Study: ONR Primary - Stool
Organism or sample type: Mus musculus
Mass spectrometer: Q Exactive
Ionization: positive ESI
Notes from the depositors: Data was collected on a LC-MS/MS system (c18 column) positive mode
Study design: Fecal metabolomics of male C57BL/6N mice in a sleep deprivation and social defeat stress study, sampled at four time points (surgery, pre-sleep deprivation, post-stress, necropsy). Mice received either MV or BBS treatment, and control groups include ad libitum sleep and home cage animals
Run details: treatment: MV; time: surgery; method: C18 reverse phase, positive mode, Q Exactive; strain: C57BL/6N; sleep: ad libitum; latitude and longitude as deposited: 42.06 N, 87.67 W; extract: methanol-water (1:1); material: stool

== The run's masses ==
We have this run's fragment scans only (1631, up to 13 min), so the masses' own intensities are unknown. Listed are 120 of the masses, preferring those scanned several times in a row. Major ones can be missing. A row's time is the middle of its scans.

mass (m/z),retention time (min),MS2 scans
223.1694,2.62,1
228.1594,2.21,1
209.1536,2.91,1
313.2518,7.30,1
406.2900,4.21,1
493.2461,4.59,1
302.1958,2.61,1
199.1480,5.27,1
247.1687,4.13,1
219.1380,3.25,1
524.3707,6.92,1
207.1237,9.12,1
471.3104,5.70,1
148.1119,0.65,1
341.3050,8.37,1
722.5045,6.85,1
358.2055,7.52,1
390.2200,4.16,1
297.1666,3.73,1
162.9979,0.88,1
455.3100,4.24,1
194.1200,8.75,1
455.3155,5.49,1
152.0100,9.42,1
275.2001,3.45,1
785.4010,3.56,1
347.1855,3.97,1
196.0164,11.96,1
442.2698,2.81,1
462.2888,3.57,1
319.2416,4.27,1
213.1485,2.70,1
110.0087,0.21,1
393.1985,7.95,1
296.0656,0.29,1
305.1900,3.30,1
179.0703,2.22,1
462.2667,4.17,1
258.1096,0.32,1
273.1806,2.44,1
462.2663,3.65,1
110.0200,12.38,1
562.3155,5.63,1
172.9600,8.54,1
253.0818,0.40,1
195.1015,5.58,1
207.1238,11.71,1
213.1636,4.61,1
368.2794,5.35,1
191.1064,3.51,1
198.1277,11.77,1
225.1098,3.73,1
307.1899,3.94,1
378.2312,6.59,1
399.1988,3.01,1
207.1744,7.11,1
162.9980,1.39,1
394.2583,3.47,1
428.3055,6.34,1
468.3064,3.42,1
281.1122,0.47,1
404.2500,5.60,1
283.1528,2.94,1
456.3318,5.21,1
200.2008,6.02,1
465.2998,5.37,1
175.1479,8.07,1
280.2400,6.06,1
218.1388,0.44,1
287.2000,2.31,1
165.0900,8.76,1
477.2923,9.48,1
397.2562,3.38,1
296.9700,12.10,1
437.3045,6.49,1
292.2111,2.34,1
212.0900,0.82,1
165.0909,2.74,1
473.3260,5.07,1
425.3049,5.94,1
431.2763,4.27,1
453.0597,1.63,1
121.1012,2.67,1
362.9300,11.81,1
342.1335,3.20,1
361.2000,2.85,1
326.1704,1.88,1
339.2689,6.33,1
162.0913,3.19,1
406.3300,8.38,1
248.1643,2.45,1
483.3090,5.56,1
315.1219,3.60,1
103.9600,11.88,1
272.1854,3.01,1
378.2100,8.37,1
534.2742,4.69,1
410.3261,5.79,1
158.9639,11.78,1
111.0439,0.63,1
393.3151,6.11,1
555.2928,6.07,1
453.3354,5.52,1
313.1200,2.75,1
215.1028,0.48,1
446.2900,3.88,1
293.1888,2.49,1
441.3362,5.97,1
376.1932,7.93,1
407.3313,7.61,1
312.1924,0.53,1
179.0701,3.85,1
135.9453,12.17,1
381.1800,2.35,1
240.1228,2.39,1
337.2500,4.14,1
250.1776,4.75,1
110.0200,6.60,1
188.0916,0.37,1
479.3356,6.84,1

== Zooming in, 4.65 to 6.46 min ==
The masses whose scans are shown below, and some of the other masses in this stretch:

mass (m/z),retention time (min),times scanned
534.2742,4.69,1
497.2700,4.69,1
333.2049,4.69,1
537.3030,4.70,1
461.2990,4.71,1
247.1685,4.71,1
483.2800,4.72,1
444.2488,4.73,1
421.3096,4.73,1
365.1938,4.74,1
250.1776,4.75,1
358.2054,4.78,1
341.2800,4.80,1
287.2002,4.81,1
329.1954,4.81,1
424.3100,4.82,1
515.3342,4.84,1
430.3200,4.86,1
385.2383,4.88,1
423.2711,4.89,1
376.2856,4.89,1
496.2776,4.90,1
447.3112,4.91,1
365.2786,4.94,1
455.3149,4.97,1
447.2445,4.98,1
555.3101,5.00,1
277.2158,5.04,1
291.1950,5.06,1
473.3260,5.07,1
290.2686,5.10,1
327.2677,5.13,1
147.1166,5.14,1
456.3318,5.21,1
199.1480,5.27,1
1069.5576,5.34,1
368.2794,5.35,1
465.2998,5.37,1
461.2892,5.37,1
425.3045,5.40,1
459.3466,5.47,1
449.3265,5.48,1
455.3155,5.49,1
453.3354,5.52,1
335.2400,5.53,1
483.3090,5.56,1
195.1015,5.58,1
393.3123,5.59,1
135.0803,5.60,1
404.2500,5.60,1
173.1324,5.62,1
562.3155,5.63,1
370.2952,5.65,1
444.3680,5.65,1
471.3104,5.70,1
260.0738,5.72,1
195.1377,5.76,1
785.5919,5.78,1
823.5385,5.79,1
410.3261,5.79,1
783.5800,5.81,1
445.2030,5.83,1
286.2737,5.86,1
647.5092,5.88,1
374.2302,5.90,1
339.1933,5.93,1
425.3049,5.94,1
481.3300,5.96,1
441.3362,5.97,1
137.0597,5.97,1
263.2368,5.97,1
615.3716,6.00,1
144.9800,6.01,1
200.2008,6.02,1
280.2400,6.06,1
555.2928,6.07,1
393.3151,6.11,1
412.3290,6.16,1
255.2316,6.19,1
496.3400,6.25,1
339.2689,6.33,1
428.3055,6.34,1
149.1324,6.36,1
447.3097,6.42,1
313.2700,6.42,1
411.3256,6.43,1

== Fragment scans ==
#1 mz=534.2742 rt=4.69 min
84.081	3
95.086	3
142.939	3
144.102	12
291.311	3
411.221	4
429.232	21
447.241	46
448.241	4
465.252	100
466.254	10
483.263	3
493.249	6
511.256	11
By mass alone: 144.102 C7H14NO2+. No formula scored well. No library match.

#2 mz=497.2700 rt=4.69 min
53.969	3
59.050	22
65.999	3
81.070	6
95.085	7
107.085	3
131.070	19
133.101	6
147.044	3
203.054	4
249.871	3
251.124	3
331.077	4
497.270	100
Ion formula probably C24H42NaO9+. This scan alone may not settle the call.
Assigned peaks: 59.050: C3H7O+; 81.070: C6H9+; 95.085: C7H11+; 107.085: C8H11+; 131.070: C6H11O3+; 133.101: C10H13+; 147.044: C9H7O2+; 203.054: C6H12NaO6+; 497.270: C24H42NaO9+ (precursor)

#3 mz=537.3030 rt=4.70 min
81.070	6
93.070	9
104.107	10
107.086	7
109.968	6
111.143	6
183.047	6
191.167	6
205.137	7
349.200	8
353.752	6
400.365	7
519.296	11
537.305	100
C28H42N4NaO5+; most likely C28H42N4O5 as [M+Na]+. No structure assigned. This ion alone may not settle the call.
Assigned peaks: 81.070: C6H9+; 93.070: C7H9+; 104.107: C5H14NO+; 107.086: C8H11+; 191.167: C13H21N+•; 519.296: C28H40N4NaO4+ (loss of H2O); 537.305: C28H42N4NaO5+ (precursor)

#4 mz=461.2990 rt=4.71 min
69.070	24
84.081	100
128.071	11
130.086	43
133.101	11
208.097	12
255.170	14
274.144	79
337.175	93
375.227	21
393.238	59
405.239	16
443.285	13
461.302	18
C26H41N2O5+; most likely C26H40N2O5 as [M+H]+. No structure assigned.
Assigned peaks: 69.070: C5H9+; 84.081: C5H10N+; 128.071: C6H10NO2+; 130.086: C6H12NO2+; 133.101: C10H13+; 208.097: C11H14NO3+; 255.170: C13H23N2O3+; 274.144: C16H20NO3+ (loss of C10H21NO2); 337.175: C17H25N2O5+ (loss of C9H16); 375.227: C21H31N2O4+ (loss of C5H10O); 393.238: C21H33N2O5+ (loss of C5H8); 405.239: C22H33N2O5+ (loss of C4H8); 461.302: C26H41N2O5+ (precursor)

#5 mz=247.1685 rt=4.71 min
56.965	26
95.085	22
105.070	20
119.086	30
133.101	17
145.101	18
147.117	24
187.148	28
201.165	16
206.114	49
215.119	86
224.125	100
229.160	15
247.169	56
Composition C16H23O2+; not identified further.

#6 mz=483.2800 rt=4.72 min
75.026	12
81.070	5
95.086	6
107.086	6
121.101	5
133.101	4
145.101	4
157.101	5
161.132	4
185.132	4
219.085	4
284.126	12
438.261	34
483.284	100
Comes out with scan 4, and together they fit one molecule, C26H40N2O5, as [M+H]+ there and [M+Na]+ here. So this ion is probably C26H40N2NaO5+.
Assigned peaks: 81.070: C6H9+; 95.086: C7H11+; 107.086: C8H11+; 121.101: C9H13+; 133.101: C10H13+; 145.101: C11H13+; 157.101: C12H13+; 161.132: C12H17+; 185.132: C14H17+; 284.126: C15H19NNaO3+ (loss of C11H21NO2); 438.261: C25H37NNaO4+ (loss of CH3NO); 483.284: C26H40N2NaO5+ (precursor)

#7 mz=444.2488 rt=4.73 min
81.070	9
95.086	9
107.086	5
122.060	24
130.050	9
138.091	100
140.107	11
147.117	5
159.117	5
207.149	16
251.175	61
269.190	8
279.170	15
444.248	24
Formula candidates: C24H34N3O5+ 0.75. The first would be C24H33N3O5 as [M+H]+. Assuming C24H34N3O5+: peaks explained: 279.170 C15H23N2O3+, 269.190 C19H25O+, 251.175 C14H23N2O2+, 207.149 C12H19N2O+, 159.117 C12H15+, 147.117 C11H15+, 140.107 C8H14NO+, 138.091 C8H12NO+, 130.050 C5H8NO3+, 122.060 C7H8NO+, 107.086 C8H11+, 95.086 C7H11+, 81.070 C6H9+. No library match.

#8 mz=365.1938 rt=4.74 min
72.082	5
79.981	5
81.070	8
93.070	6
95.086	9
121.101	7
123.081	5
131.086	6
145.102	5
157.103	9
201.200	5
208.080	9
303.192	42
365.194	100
Ion formula probably C20H29O6+. This scan alone may not settle the call.

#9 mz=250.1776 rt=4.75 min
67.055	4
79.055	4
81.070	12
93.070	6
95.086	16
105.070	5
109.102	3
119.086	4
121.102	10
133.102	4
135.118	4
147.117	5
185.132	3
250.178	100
C13H25NNaO2+; most likely C13H25NO2 as [M+Na]+. No structure assigned. This ion alone may not settle the call.
Assigned peaks: 67.055: C5H7+ (loss of C8H18NNaO2); 79.055: C6H7+; 81.070: C6H9+ (loss of C7H16NNaO2); 93.070: C7H9+; 95.086: C7H11+ (loss of C6H14NNaO2); 105.070: C8H9+; 109.102: C8H13+ (loss of C5H12NNaO2); 119.086: C9H11+; 121.102: C9H13+; 133.102: C10H13+; 135.118: C10H15+; 147.117: C11H15+; 250.178: C13H25NNaO2+ (precursor)

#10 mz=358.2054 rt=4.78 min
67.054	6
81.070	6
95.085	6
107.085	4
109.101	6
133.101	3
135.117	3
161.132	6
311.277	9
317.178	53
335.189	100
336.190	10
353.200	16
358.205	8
By mass alone: 161.132 C12H17+, 109.101 C8H13+, 95.085 C7H11+, 81.070 C6H9+, 67.054 C5H7+. No formula scored well. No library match.

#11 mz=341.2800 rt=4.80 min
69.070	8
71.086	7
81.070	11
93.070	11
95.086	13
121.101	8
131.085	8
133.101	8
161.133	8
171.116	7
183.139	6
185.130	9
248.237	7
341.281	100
Ion formula probably C19H37N2O3+. This scan alone may not settle the call.
Assigned peaks: 69.070: C5H9+; 71.086: C5H11+; 81.070: C6H9+; 93.070: C7H9+; 95.086: C7H11+; 121.101: C9H13+; 131.085: C10H11+; 133.101: C10H13+; 161.133: C12H17+; 171.116: C13H15+; 248.237: C17H30N+ (loss of C2H7NO3); 341.281: C19H37N2O3+ (precursor)

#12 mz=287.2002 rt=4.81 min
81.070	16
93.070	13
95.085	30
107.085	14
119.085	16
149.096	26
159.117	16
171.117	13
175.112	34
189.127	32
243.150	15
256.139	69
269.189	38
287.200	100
Ion formula probably C19H27O2+.
Assigned peaks: 81.070: C6H9+; 93.070: C7H9+ (loss of C12H18O2); 95.085: C7H11+ (loss of C12H16O2); 107.085: C8H11+ (loss of C11H16O2); 119.085: C9H11+ (loss of C10H16O2); 149.096: C10H13O+ (loss of C9H14O); 159.117: C12H15+ (loss of C7H12O2); 171.117: C13H15+ (loss of C6H12O2); 175.112: C12H15O+ (loss of C7H12O); 189.127: C13H17O+ (loss of C6H10O); 269.189: C19H25O+ (loss of H2O); 287.200: C19H27O2+ (precursor)
Chance of each structure for C19H26O2 [M+H]+: C=C1C2=CCC(C)C1(C)CCC(C)=CCCC1OC1C2=O 0.06; CC12CCC3C(CC=C4CC(O)CCC43C)C1=CCC2=O 0.05; not listed 0.89

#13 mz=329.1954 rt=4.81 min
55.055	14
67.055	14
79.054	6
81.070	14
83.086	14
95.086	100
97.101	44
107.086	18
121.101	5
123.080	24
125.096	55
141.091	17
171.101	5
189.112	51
C17H29O6+; most likely C17H28O6 as [M+H]+. No structure assigned.
Assigned peaks: 55.055: C4H7+; 67.055: C5H7+; 79.054: C6H7+; 81.070: C6H9+; 83.086: C6H11+; 95.086: C7H11+; 97.101: C7H13+; 107.086: C8H11+; 121.101: C9H13+; 123.080: C8H11O+; 125.096: C8H13O+; 141.091: C8H13O2+ (loss of C9H16O4); 171.101: C9H15O3+ (loss of C8H14O3); 189.112: C9H17O4+ (loss of C8H12O2)

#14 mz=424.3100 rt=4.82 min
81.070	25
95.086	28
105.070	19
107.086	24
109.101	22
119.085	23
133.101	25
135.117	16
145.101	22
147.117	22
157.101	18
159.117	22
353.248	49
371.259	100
By mass alone: 159.117 C12H15+, 157.101 C12H13+, 147.117 C11H15+, 145.101 C11H13+, 135.117 C10H15+, 133.101 C10H13+, 119.085 C9H11+, 109.101 C8H13+, 107.086 C8H11+, 105.070 C8H9+, 95.086 C7H11+, 81.070 C6H9+. No formula scored well. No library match.

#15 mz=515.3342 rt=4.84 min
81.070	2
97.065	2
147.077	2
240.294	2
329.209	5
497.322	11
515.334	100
Ion formula probably C29H48NaO6+.
Assigned peaks: 81.070: C6H9+; 97.065: C6H9O+; 329.209: C19H30NaO3+ (loss of C10H18O3); 497.322: C29H46NaO5+ (loss of H2O); 515.334: C29H48NaO6+ (precursor)

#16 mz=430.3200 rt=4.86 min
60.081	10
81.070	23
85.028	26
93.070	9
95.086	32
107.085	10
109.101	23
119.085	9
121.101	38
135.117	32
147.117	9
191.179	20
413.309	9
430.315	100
By mass alone: 147.117 C11H15+, 135.117 C10H15+, 121.101 C9H13+, 119.085 C9H11+, 109.101 C8H13+, 107.085 C8H11+, 95.086 C7H11+, 93.070 C7H9+, 85.028 C4H5O2+, 81.070 C6H9+, 60.081 C3H10N+. Commonly read as 85.028 (the acylcarnitine marker), though other structures fit. No formula scored well. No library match.

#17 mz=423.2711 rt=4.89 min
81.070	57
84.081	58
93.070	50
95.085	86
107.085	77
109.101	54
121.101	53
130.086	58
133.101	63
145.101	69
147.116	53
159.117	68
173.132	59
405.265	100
By mass alone: 173.132 C13H17+, 159.117 C12H15+, 147.116 C11H15+, 145.101 C11H13+, 133.101 C10H13+, 130.086 C6H12NO2+, 121.101 C9H13+, 109.101 C8H13+, 107.085 C8H11+, 95.085 C7H11+, 93.070 C7H9+, 84.081 C5H10N+, 81.070 C6H9+. Commonly read as 84.081 (lysine or pipecolate immonium), though other structures fit. No formula scored well. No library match.

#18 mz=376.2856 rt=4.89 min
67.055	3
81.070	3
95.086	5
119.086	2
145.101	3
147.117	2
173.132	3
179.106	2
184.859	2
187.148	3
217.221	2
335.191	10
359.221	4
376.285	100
Ion formula probably C23H38NO3+. This scan alone may not settle the call.
Assigned peaks: 67.055: C5H7+; 81.070: C6H9+; 95.086: C7H11+; 119.086: C9H11+; 145.101: C11H13+; 147.117: C11H15+; 173.132: C13H17+; 179.106: C11H15O2+ (loss of C12H23NO); 187.148: C14H19+ (loss of C9H19NO3); 376.285: C23H38NO3+ (precursor)

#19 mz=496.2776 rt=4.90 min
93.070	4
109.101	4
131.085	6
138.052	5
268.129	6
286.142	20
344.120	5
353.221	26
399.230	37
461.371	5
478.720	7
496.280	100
C26H39N3NaO5+; most likely C26H39N3O5 as [M+Na]+. No structure assigned. This ion alone may not settle the call.
Assigned peaks: 93.070: C7H9+; 109.101: C8H13+; 131.085: C10H11+; 138.052: C5H9NNaO2+; 268.129: C12H18N3O4+; 286.142: C15H21NNaO3+; 344.120: C15H19N3NaO5+ (loss of C11H20); 496.280: C26H39N3NaO5+ (precursor)

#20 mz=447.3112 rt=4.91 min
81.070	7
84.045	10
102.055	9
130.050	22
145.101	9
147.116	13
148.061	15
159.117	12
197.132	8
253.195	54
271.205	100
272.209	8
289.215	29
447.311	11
C27H43O5+; most likely C27H42O5 as [M+H]+. No structure assigned.
Assigned peaks: 81.070: C6H9+; 145.101: C11H13+; 147.116: C11H15+; 159.117: C12H15+; 197.132: C15H17+; 253.195: C19H25+ (loss of C8H18O5); 271.205: C19H27O+ (loss of C8H16O4); 289.215: C19H29O2+ (loss of C8H14O3); 447.311: C27H43O5+ (precursor)

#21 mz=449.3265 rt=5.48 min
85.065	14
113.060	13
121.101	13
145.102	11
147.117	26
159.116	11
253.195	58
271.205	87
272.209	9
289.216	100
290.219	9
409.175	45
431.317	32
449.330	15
C27H45O5+; most likely C27H44O5 as [M+H]+. No structure assigned. Likely class: Steroids and steroid derivatives.
Assigned peaks: 85.065: C5H9O+; 113.060: C6H9O2+; 121.101: C9H13+; 145.102: C11H13+; 147.117: C11H15+; 159.116: C12H15+; 271.205: C19H27O+ (loss of C8H18O4); 289.216: C19H29O2+ (loss of C8H16O3); 431.317: C27H43O4+ (loss of H2O); 449.330: C27H45O5+ (precursor)

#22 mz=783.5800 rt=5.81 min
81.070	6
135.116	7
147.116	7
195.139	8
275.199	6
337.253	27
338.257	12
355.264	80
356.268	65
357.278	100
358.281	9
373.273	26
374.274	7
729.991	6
C48H79O8+; most likely C48H78O8 as [M+H]+. No structure assigned.
Assigned peaks: 81.070: C6H9+; 135.116: C10H15+; 147.116: C11H15+; 337.253: C24H33O+; 355.264: C24H35O2+; 357.278: C24H37O2+; 373.273: C24H37O3+
Chance of each structure for C48H78O8 [M+H]+: CC(CCC(=O)O)C1CCC2C3C(O)CC4CC(OC(=O)CCC(C)C5CCC6C7C(O)CC8CC(O)CCC8(C)C7CC(O)C56C)CCC4(C)C3CCC12C 0.33; CC(CCC(=O)OC1CCC2(C)C(C1)CC(O)C1C2CC(O)C2(C)C(C(C)CCC(=O)O)CCC12)C1CCC2C3CCC4CC(O)CCC4(C)C3CC(O)C12C 0.10; CC(CCC(=O)OC1CCC2(C)C(C1)CC(O)C1C2CC(O)C2(C)C(C(C)CCC(=O)O)CCC12)C1CCC2C3C(O)CC4CC(O)CCC4(C)C3CCC12C 0.09; not listed 0.48

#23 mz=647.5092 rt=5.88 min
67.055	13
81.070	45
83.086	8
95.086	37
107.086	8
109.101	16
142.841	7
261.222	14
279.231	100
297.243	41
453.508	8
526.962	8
Formula candidates: C36H71O9+ 0.82. The first would be C36H70O9 as [M+H]+. Assuming C36H71O9+: assigned ions: 297.243 C18H33O3+, 279.231 C18H31O2+, 261.222 C18H29O+, 109.101 C8H13+, 107.086 C8H11+, 95.086 C7H11+, 83.086 C6H11+, 81.070 C6H9+, 67.055 C5H7+. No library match.

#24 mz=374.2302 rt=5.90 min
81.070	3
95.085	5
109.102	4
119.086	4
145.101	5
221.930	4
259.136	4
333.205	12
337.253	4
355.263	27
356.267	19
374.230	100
Ion formula probably C20H33NNaO4+. This scan alone may not settle the call.

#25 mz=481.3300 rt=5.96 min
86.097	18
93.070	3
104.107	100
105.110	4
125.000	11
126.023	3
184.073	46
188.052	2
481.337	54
By mass alone: 104.107 C5H14NO+, 86.097 C5H12N+. Commonly read as 104.107 (choline), though other structures fit. No formula scored well. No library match.

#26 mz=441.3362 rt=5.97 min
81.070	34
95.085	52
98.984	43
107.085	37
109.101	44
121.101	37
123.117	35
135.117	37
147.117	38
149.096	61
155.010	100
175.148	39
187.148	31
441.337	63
Composition C29H45O3+; not identified further. This scan alone may not settle the call.
Assigned peaks: 81.070: C6H9+; 95.085: C7H11+; 107.085: C8H11+; 109.101: C8H13+; 121.101: C9H13+; 123.117: C9H15+; 135.117: C10H15+; 147.117: C11H15+; 149.096: C10H13O+; 175.148: C13H19+; 187.148: C14H19+; 441.337: C29H45O3+ (precursor)
Chance of each structure for C29H44O3 [M+H]+: Akebonic Acid, C=C1CCC2(C(=O)O)CCC3(C)C(=CCC4C5(C)CCC(O)C(C)(C)C5CCC43C)C2C1 0.11; not listed 0.89

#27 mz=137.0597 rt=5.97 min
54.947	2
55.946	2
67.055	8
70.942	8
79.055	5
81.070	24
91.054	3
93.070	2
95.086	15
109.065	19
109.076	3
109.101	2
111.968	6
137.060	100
Composition C8H9O2+; not identified further. This scan alone may not settle the call.
Assigned peaks: 67.055: C5H7+ (loss of C3H2O2); 79.055: C6H7+ (loss of C2H2O2); 81.070: C6H9+ (loss of C2O2); 91.054: C7H7+ (loss of CH2O2); 93.070: C7H9+ (loss of CO2); 109.065: C7H9O+ (loss of CO); 137.060: C8H9O2+ (precursor)

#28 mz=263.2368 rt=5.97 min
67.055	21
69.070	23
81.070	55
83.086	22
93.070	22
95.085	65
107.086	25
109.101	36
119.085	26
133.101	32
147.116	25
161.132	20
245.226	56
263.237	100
Composition C18H31O+; not identified further.
Assigned peaks: 67.055: C5H7+ (loss of C13H24O); 69.070: C5H9+ (loss of C13H22O); 81.070: C6H9+ (loss of C12H22O); 83.086: C6H11+ (loss of C12H20O); 93.070: C7H9+ (loss of C11H22O); 95.085: C7H11+ (loss of C11H20O); 107.086: C8H11+ (loss of C10H20O); 109.101: C8H13+ (loss of C10H18O); 119.085: C9H11+ (loss of C9H20O); 133.101: C10H13+ (loss of C8H18O); 147.116: C11H15+ (loss of C7H16O); 161.132: C12H17+ (loss of C6H14O); 245.226: C18H29+ (loss of H2O); 263.237: C18H31O+ (precursor)

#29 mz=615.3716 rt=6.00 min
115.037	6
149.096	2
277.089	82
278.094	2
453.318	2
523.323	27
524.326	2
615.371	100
Ion formula probably C30H56NaO11+.
Assigned peaks: 115.037: C3H8NaO3+; 277.089: C9H18NaO8+; 523.323: C27H48NaO8+ (loss of C3H8O3); 615.371: C30H56NaO11+ (precursor)

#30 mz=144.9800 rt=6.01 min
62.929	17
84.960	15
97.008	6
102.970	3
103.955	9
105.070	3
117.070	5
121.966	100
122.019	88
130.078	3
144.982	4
Reads as inorganic or metal-containing ion.

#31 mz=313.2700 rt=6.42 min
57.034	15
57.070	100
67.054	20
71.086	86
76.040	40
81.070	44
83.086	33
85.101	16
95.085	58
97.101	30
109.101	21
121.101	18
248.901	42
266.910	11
By mass alone: 109.101 C8H13+, 97.101 C7H13+, 95.085 C7H11+, 85.101 C6H13+, 83.086 C6H11+, 81.070 C6H9+, 76.040 C2H6NO2+, 71.086 C5H11+, 67.054 C5H7+, 57.070 C4H9+, 57.034 C3H5O+. No formula scored well. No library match.

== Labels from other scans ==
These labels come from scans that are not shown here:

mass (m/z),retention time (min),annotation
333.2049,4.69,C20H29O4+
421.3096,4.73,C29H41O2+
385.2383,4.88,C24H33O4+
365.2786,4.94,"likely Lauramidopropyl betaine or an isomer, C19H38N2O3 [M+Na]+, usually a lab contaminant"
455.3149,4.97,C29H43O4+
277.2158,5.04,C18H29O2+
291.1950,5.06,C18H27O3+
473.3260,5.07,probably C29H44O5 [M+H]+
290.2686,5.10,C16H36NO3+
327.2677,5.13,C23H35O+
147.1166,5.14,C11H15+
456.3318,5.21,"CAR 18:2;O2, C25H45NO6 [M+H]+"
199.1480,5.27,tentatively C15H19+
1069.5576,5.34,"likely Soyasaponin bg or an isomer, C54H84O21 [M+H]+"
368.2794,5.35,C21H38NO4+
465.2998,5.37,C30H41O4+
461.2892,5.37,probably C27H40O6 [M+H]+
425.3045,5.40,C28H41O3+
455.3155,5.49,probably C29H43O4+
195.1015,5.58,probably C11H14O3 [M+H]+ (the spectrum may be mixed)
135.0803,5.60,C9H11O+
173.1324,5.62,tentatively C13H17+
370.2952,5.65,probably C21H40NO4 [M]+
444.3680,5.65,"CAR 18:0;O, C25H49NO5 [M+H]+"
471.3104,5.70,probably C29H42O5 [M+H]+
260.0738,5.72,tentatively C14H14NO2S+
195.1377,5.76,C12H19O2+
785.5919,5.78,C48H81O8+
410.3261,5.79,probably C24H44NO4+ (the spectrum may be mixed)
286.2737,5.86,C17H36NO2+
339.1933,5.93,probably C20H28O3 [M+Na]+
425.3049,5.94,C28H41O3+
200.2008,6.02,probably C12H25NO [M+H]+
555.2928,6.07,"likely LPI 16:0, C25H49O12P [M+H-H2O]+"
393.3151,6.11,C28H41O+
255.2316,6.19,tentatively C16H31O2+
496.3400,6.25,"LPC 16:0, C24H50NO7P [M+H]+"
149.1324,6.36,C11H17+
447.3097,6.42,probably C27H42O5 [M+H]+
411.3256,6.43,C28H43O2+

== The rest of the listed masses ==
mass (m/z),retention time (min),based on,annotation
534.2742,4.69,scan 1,no label
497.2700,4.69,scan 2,tentatively C24H42NaO9+
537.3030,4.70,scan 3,probably C28H42N4O5 [M+Na]+
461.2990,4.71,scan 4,probably C26H40N2O5 [M+H]+
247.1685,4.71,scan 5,probably C16H23O2+
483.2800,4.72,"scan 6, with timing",probably [M+Na]+ of the molecule that gives 461.2990 (C26H40N2O5)
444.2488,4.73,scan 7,no label
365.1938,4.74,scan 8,tentatively C20H29O6+
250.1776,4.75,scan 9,probably C13H25NO2 [M+Na]+
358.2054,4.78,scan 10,no label
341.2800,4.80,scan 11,tentatively C19H37N2O3+
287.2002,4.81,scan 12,tentatively C19H27O2+
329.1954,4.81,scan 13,probably C17H28O6 [M+H]+
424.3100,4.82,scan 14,no label
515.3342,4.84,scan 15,tentatively C29H48NaO6+
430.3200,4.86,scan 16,no label
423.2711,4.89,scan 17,no label
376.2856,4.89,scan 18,tentatively C23H38NO3+
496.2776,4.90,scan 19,probably C26H39N3O5 [M+Na]+
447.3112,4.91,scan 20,probably C27H42O5 [M+H]+
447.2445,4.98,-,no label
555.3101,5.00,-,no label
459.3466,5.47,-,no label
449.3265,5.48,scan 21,probably C27H44O5 [M+H]+
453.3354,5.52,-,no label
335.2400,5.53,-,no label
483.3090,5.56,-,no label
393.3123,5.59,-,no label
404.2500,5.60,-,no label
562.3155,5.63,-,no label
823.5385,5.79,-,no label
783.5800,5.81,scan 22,probably C48H78O8 [M+H]+
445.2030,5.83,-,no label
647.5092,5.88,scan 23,no label
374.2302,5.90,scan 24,tentatively C20H33NNaO4+
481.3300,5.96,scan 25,no label
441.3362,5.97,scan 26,probably C29H45O3+
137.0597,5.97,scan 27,probably C8H9O2+
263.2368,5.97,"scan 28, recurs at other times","C18H31O+ (perhaps background, or a peak's tail)"
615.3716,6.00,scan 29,tentatively C30H56NaO11+
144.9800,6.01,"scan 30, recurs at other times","probably an inorganic or metal-containing ion (perhaps background, or a peak's tail)"
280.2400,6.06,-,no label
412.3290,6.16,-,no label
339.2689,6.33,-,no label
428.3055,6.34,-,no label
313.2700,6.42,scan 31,no label

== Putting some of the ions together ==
- At 4.71 min, 2 masses probably come from one molecule, C26H40N2O5: 461.2990 [M+H]+ and 483.2800 [M+Na]+.